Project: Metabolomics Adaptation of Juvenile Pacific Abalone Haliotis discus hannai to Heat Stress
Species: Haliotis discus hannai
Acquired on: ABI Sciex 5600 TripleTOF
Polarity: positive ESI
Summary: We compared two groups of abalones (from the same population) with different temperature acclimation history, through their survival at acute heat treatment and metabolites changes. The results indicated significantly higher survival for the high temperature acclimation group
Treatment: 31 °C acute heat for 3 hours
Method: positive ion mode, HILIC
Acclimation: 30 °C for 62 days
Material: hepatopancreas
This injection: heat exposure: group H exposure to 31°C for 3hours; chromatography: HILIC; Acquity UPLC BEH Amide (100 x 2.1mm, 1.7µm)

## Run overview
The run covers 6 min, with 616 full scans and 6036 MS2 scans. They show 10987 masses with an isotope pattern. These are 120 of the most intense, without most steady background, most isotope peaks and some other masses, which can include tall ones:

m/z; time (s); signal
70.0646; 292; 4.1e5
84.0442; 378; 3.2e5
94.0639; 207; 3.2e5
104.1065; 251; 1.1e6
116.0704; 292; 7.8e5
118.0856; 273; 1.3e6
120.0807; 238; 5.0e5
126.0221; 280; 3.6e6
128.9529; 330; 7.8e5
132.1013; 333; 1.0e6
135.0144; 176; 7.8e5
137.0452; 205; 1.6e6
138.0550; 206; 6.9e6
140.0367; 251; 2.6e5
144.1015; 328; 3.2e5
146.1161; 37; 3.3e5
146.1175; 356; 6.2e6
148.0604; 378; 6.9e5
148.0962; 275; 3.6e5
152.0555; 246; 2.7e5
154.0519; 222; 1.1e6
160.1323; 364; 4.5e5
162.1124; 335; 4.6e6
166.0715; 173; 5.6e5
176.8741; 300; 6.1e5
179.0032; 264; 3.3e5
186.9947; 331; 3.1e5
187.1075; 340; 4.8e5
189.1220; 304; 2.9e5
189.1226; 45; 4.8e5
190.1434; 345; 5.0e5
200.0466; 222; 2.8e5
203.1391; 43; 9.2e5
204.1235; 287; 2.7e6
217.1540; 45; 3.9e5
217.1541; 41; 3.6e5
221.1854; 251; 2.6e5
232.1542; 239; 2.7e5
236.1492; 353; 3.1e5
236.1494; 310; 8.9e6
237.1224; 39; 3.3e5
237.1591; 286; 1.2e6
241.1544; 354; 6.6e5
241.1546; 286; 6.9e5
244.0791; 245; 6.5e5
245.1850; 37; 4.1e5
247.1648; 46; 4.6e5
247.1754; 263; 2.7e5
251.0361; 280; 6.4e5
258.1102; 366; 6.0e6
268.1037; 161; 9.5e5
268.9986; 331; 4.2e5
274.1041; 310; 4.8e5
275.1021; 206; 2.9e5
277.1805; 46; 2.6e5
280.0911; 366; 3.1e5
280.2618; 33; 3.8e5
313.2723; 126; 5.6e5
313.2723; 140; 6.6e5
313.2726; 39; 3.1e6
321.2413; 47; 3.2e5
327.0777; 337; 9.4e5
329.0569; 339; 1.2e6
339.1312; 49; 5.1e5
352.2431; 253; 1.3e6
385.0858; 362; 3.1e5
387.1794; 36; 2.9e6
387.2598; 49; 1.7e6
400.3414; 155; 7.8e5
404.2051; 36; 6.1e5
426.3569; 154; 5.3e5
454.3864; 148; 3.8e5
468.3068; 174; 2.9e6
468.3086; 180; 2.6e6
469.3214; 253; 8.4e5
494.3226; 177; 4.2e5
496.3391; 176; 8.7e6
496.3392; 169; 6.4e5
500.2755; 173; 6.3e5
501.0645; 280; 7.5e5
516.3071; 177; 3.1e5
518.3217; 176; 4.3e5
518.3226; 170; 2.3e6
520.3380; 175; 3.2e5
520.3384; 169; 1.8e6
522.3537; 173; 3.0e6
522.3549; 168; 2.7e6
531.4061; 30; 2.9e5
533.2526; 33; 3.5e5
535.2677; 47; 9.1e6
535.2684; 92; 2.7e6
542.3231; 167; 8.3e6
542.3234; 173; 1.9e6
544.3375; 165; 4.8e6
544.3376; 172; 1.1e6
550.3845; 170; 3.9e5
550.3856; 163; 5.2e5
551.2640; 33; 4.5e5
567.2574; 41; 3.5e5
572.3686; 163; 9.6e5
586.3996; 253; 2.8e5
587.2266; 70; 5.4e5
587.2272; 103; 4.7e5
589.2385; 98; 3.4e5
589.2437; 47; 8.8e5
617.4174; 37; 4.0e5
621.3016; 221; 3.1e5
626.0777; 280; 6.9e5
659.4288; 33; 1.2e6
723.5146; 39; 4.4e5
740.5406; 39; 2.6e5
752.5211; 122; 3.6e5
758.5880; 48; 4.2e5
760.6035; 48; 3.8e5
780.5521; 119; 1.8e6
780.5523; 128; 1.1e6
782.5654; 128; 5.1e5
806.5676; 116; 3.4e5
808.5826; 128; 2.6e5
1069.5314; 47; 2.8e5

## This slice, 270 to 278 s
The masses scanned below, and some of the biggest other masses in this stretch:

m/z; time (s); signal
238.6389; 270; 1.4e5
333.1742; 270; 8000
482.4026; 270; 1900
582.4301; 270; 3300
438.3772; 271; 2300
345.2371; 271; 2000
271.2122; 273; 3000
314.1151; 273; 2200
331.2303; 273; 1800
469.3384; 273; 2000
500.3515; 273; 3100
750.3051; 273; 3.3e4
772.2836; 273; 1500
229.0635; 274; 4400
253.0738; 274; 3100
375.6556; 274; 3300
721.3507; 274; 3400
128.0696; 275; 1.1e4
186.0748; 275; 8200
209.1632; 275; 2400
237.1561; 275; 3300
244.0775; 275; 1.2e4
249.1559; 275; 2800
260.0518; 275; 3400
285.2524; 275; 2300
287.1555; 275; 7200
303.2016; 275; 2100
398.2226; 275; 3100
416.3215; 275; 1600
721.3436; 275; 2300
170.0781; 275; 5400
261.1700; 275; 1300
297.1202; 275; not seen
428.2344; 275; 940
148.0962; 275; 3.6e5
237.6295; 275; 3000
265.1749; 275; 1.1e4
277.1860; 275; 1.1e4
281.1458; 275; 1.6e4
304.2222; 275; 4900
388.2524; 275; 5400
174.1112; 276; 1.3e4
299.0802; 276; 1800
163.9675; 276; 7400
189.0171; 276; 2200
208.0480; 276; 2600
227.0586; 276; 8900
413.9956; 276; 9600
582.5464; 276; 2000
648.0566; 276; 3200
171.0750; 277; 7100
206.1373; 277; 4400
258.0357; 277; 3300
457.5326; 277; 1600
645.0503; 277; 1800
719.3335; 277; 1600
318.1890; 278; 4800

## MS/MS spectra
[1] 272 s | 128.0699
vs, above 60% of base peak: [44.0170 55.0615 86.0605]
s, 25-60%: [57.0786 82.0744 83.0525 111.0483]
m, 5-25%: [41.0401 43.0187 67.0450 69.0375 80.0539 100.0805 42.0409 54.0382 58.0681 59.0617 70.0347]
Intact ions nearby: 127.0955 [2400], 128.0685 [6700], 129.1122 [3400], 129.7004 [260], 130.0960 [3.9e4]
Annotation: Ion formula probably C6H10NO2+. Much of the strong signal is not assigned to this ion.

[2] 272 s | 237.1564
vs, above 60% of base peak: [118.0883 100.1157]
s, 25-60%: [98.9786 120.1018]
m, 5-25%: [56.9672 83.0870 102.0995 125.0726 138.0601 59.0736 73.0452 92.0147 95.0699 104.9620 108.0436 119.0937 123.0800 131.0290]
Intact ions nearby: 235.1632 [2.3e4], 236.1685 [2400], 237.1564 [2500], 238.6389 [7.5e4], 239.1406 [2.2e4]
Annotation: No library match. No formula scored well. Small ions: 120.1018 C5H14NO2+, 118.0883 C5H12NO2+.

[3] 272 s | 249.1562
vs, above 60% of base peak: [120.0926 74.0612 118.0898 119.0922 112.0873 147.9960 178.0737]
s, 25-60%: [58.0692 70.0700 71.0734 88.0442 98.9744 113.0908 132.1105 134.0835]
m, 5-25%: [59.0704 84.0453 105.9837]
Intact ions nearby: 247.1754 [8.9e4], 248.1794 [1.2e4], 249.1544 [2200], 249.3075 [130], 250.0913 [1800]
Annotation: Ion formula C12H22N2NaO2+; adduct and structure open. Another ion of the same compound would help confirm this. Much of the strong signal is not assigned to this ion.

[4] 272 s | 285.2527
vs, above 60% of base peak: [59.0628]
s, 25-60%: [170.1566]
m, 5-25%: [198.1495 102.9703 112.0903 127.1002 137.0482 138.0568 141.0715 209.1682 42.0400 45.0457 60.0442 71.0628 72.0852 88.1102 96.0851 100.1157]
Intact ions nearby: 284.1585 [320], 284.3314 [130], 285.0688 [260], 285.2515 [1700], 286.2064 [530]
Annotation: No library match. No formula scored well. Small ions: 60.0442 C2H6NO+.

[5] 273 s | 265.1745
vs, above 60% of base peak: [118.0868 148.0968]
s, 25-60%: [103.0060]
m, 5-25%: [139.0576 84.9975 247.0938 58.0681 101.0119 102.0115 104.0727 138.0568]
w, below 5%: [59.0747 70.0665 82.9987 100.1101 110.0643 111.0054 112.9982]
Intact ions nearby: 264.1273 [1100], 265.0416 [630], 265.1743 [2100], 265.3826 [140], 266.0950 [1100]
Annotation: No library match. Candidate ion formulas, none certain: C11H25N2O5+, score 0.15. Small ions: 148.0968 C6H14NO3+, 118.0868 C5H12NO2+.

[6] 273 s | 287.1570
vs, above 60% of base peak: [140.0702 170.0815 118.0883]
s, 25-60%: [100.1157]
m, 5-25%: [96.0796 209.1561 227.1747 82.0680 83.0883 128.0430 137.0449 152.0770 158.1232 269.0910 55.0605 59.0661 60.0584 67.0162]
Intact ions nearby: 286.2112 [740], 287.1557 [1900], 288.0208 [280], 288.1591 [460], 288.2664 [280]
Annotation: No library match. No formula scored well. Small ions: 118.0883 C5H12NO2+.

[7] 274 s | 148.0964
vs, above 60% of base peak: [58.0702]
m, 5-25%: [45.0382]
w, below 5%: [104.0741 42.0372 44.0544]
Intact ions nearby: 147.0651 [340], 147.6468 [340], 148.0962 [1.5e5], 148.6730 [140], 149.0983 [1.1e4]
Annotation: Ion formula probably C6H14NO3+. Much of the strong signal is not assigned to this ion.

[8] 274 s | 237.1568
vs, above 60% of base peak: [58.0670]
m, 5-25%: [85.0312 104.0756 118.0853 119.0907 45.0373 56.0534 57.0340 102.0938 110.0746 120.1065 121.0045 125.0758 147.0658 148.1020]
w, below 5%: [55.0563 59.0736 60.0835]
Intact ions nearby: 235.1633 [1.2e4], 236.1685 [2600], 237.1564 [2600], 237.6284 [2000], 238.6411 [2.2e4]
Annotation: Ion formula probably C13H21N2O2+. A better scan would help confirm this. Estimated probability 0.76.
Assigned peaks: 57.0340 C3H5O+ (loss of C10H16N2O); 58.0670 C3H8N+ (loss of C10H13NO2)

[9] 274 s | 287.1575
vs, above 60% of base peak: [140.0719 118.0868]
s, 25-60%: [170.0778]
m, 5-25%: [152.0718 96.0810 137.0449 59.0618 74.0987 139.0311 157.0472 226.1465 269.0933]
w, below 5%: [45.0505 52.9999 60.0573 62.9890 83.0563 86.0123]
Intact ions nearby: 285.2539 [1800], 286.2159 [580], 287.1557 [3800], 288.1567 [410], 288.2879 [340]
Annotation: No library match. No formula scored well. Small ions: 118.0868 C5H12NO2+, 59.0618 C2H7N2+.

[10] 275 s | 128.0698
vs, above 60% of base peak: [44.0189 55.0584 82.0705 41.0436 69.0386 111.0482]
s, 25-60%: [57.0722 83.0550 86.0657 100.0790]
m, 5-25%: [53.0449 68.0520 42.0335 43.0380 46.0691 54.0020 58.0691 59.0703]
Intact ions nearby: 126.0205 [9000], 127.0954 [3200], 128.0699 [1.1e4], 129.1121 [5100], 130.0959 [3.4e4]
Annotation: C6H10NO2+; most likely C6H9NO2 as [M+H]+. No structure assigned. Much of the strong signal is not assigned to this ion.

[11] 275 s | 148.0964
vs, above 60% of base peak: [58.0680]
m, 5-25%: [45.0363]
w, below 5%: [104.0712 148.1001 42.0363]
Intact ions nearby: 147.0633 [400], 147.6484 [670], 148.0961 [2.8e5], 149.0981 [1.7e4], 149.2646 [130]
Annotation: Ion formula probably C6H14NO3+. Much of the strong signal is not assigned to this ion.

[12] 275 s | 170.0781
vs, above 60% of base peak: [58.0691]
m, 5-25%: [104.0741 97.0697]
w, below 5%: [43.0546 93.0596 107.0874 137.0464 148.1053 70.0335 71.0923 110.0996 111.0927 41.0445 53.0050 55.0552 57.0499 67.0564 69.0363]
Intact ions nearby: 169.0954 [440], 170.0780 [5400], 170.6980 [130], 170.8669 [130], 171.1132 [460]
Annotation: Ion formula probably C6H13NNaO3+. Another ion of the same compound would help confirm this. Much of the strong signal is not assigned to this ion.

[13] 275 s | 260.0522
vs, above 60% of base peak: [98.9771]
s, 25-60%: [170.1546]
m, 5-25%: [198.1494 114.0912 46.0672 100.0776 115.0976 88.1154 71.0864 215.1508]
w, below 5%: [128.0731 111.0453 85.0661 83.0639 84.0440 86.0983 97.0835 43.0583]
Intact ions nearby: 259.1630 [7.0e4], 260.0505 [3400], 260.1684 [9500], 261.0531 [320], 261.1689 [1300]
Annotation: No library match. No formula scored well. The spectrum may be mixed.

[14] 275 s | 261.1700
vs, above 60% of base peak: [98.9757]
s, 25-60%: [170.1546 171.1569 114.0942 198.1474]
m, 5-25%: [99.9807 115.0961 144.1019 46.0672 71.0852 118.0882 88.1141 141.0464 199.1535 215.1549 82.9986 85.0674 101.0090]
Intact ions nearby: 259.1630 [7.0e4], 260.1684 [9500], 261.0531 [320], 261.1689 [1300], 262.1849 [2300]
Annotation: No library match. No formula scored well. Small ions: 88.1141 C5H14N+, 71.0852 C5H11+.

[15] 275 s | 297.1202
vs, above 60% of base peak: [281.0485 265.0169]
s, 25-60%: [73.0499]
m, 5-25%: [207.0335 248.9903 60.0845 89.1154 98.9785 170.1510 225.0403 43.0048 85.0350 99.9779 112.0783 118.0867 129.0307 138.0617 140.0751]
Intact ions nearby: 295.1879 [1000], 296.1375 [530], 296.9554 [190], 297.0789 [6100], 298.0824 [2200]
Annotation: Ion formula probably C12H22KN2O4+. Another ion of the same compound would help confirm this. Much of the strong signal is not assigned to this ion.

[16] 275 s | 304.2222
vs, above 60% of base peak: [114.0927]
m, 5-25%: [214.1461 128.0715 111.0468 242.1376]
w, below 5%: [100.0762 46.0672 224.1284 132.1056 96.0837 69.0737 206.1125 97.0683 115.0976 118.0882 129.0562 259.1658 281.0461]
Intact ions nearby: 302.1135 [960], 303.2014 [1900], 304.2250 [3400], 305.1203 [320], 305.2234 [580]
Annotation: Ion formula probably C14H30N3O4+. Estimated probability 0.54.
Assigned peaks: 100.0762 C5H10NO+; 114.0927 C6H12NO+ (loss of C8H18N2O3); 128.0715 C6H10NO2+ (loss of C8H20N2O2); 214.1461 C11H20NO3+ (loss of C3H10N2O)

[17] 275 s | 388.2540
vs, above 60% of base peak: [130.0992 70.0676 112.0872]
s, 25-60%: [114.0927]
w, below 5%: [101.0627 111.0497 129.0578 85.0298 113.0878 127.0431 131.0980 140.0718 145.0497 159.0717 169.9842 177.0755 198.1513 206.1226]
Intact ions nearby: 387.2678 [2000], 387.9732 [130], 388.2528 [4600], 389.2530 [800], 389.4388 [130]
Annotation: Ion formula probably C17H34N5O5+. The call may need more than this one scan. Estimated probability 0.53.
Possible structures for C17H33N5O5 [M+H]+ (probability): 0.09 glutaminylleucyllysine, CC(C)CC(NC(=O)C(N)CCC(N)=O)C(=O)NC(CCCCN)C(=O)O; 0.07 glutaminylisoleucyllysine, CCC(C)C(NC(=O)C(N)CCC(N)=O)C(=O)NC(CCCCN)C(=O)O; 0.84 none of these
Assigned peaks: 112.0872 C5H10N3+; 114.0927 C6H12NO+; 130.0992 C5H12N3O+

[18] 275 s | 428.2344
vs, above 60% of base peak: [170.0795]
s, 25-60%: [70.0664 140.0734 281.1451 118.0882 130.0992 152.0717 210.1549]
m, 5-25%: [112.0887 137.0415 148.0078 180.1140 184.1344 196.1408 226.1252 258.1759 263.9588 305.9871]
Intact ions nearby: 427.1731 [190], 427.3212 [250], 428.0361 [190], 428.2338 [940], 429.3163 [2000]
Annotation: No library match. No formula scored well. Small ions: 118.0882 C5H12NO2+, 70.0664 C4H8N+. Commonly read as 70.0664 (proline immonium), though other structures fit.

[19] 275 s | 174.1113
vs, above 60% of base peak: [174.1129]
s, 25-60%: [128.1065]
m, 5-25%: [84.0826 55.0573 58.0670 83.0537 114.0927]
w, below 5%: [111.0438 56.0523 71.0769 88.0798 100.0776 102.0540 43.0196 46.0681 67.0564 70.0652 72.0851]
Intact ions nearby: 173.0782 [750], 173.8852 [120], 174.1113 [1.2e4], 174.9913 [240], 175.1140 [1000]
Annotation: C8H16NO3+; most likely C8H15NO3 as [M+H]+. No structure assigned. Estimated probability 0.74.
Assigned peaks: 43.0196 C2H3O+ (loss of C6H13NO2); 58.0670 C3H8N+ (loss of C5H8O3); 70.0652 C4H8N+ (loss of C4H8O3); 84.0826 C5H10N+ (loss of C3H6O3); 100.0776 C5H10NO+ (loss of C3H6O2); 111.0438 C6H7O2+; 114.0927 C6H12NO+ (loss of C2H4O2); 128.1065 C7H14NO+ (loss of CH2O2); 174.1129 precursor

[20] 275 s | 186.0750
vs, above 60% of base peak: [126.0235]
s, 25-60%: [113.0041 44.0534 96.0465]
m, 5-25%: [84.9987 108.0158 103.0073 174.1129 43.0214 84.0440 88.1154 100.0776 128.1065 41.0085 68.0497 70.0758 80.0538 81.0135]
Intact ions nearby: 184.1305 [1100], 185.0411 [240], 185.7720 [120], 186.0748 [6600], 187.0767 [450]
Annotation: Ion formula C8H12NO4+; adduct and structure open. Another ion of the same compound would help confirm this. Much of the strong signal is not assigned to this ion.

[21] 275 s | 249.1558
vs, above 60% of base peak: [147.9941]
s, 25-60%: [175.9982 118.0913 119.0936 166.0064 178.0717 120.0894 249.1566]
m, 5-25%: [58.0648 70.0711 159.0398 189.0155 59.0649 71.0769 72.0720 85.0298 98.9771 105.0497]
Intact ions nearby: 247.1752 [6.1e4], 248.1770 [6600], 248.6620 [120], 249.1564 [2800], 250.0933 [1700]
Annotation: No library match. No formula scored well. Small ions: 58.0648 C3H8N+.

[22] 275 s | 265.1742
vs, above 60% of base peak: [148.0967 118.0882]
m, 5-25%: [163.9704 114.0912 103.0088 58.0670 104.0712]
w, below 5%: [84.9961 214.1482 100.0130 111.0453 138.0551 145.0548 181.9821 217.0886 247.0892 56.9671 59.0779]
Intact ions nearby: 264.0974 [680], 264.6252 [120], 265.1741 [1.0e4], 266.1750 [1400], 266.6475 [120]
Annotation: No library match. Candidate ion formulas, none certain: C11H25N2O5+, score 0.27. Small ions: 148.0967 C6H14NO3+, 104.0712 C4H10NO2+, 58.0670 C3H8N+.

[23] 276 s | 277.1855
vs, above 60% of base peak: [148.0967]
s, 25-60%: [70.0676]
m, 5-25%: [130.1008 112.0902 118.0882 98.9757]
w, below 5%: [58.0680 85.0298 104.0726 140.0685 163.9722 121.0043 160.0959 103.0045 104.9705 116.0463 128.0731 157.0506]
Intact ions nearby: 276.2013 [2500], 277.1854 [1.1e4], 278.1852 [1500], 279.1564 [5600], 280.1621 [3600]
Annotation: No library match. No formula scored well. Small ions: 148.0967 C6H14NO3+.

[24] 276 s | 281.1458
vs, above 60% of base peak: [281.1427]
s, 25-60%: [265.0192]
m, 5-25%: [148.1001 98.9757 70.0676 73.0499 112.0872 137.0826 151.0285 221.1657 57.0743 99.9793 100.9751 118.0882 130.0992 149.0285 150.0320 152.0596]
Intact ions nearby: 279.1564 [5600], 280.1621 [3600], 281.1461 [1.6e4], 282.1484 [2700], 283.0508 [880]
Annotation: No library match. No formula scored well. Small ions: 118.0882 C5H12NO2+.

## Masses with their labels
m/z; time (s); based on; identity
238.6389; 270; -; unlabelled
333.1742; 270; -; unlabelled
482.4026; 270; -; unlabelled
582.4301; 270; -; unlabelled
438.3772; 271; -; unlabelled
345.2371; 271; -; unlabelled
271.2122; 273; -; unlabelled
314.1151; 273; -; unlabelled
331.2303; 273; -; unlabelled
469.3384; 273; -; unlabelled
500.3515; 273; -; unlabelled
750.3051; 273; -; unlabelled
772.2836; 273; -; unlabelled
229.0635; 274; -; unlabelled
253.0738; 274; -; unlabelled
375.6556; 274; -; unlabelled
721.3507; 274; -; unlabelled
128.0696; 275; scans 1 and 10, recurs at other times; probably C6H9NO2 [M+H]+ (the spectrum may be mixed) (perhaps background, or a peak's tail)
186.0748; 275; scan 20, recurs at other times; probably C8H12NO4+ (the spectrum may be mixed) (perhaps background, or a peak's tail)
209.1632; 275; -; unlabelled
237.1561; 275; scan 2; unlabelled
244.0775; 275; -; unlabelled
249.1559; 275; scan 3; probably C12H22N2NaO2+ (the spectrum may be mixed)
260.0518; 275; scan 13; unlabelled
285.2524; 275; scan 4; unlabelled
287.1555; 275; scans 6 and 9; unlabelled
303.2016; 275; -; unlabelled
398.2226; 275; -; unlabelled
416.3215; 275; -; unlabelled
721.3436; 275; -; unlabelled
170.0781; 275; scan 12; tentatively C6H13NNaO3+ (the spectrum may be mixed)
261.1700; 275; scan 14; unlabelled
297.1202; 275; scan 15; tentatively C12H22KN2O4+ (the spectrum may be mixed) (not in the survey scan, so doubtful)
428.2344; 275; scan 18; unlabelled
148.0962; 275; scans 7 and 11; tentatively C6H14NO3+ (the spectrum may be mixed)
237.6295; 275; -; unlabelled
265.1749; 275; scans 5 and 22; unlabelled
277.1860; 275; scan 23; unlabelled
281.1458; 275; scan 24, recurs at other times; unlabelled (perhaps background, or a peak's tail)
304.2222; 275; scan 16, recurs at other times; tentatively C14H30N3O4+ (perhaps background, or a peak's tail)
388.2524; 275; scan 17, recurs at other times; tentatively C17H34N5O5+ (perhaps background, or a peak's tail)
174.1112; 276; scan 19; probably C8H15NO3 [M+H]+
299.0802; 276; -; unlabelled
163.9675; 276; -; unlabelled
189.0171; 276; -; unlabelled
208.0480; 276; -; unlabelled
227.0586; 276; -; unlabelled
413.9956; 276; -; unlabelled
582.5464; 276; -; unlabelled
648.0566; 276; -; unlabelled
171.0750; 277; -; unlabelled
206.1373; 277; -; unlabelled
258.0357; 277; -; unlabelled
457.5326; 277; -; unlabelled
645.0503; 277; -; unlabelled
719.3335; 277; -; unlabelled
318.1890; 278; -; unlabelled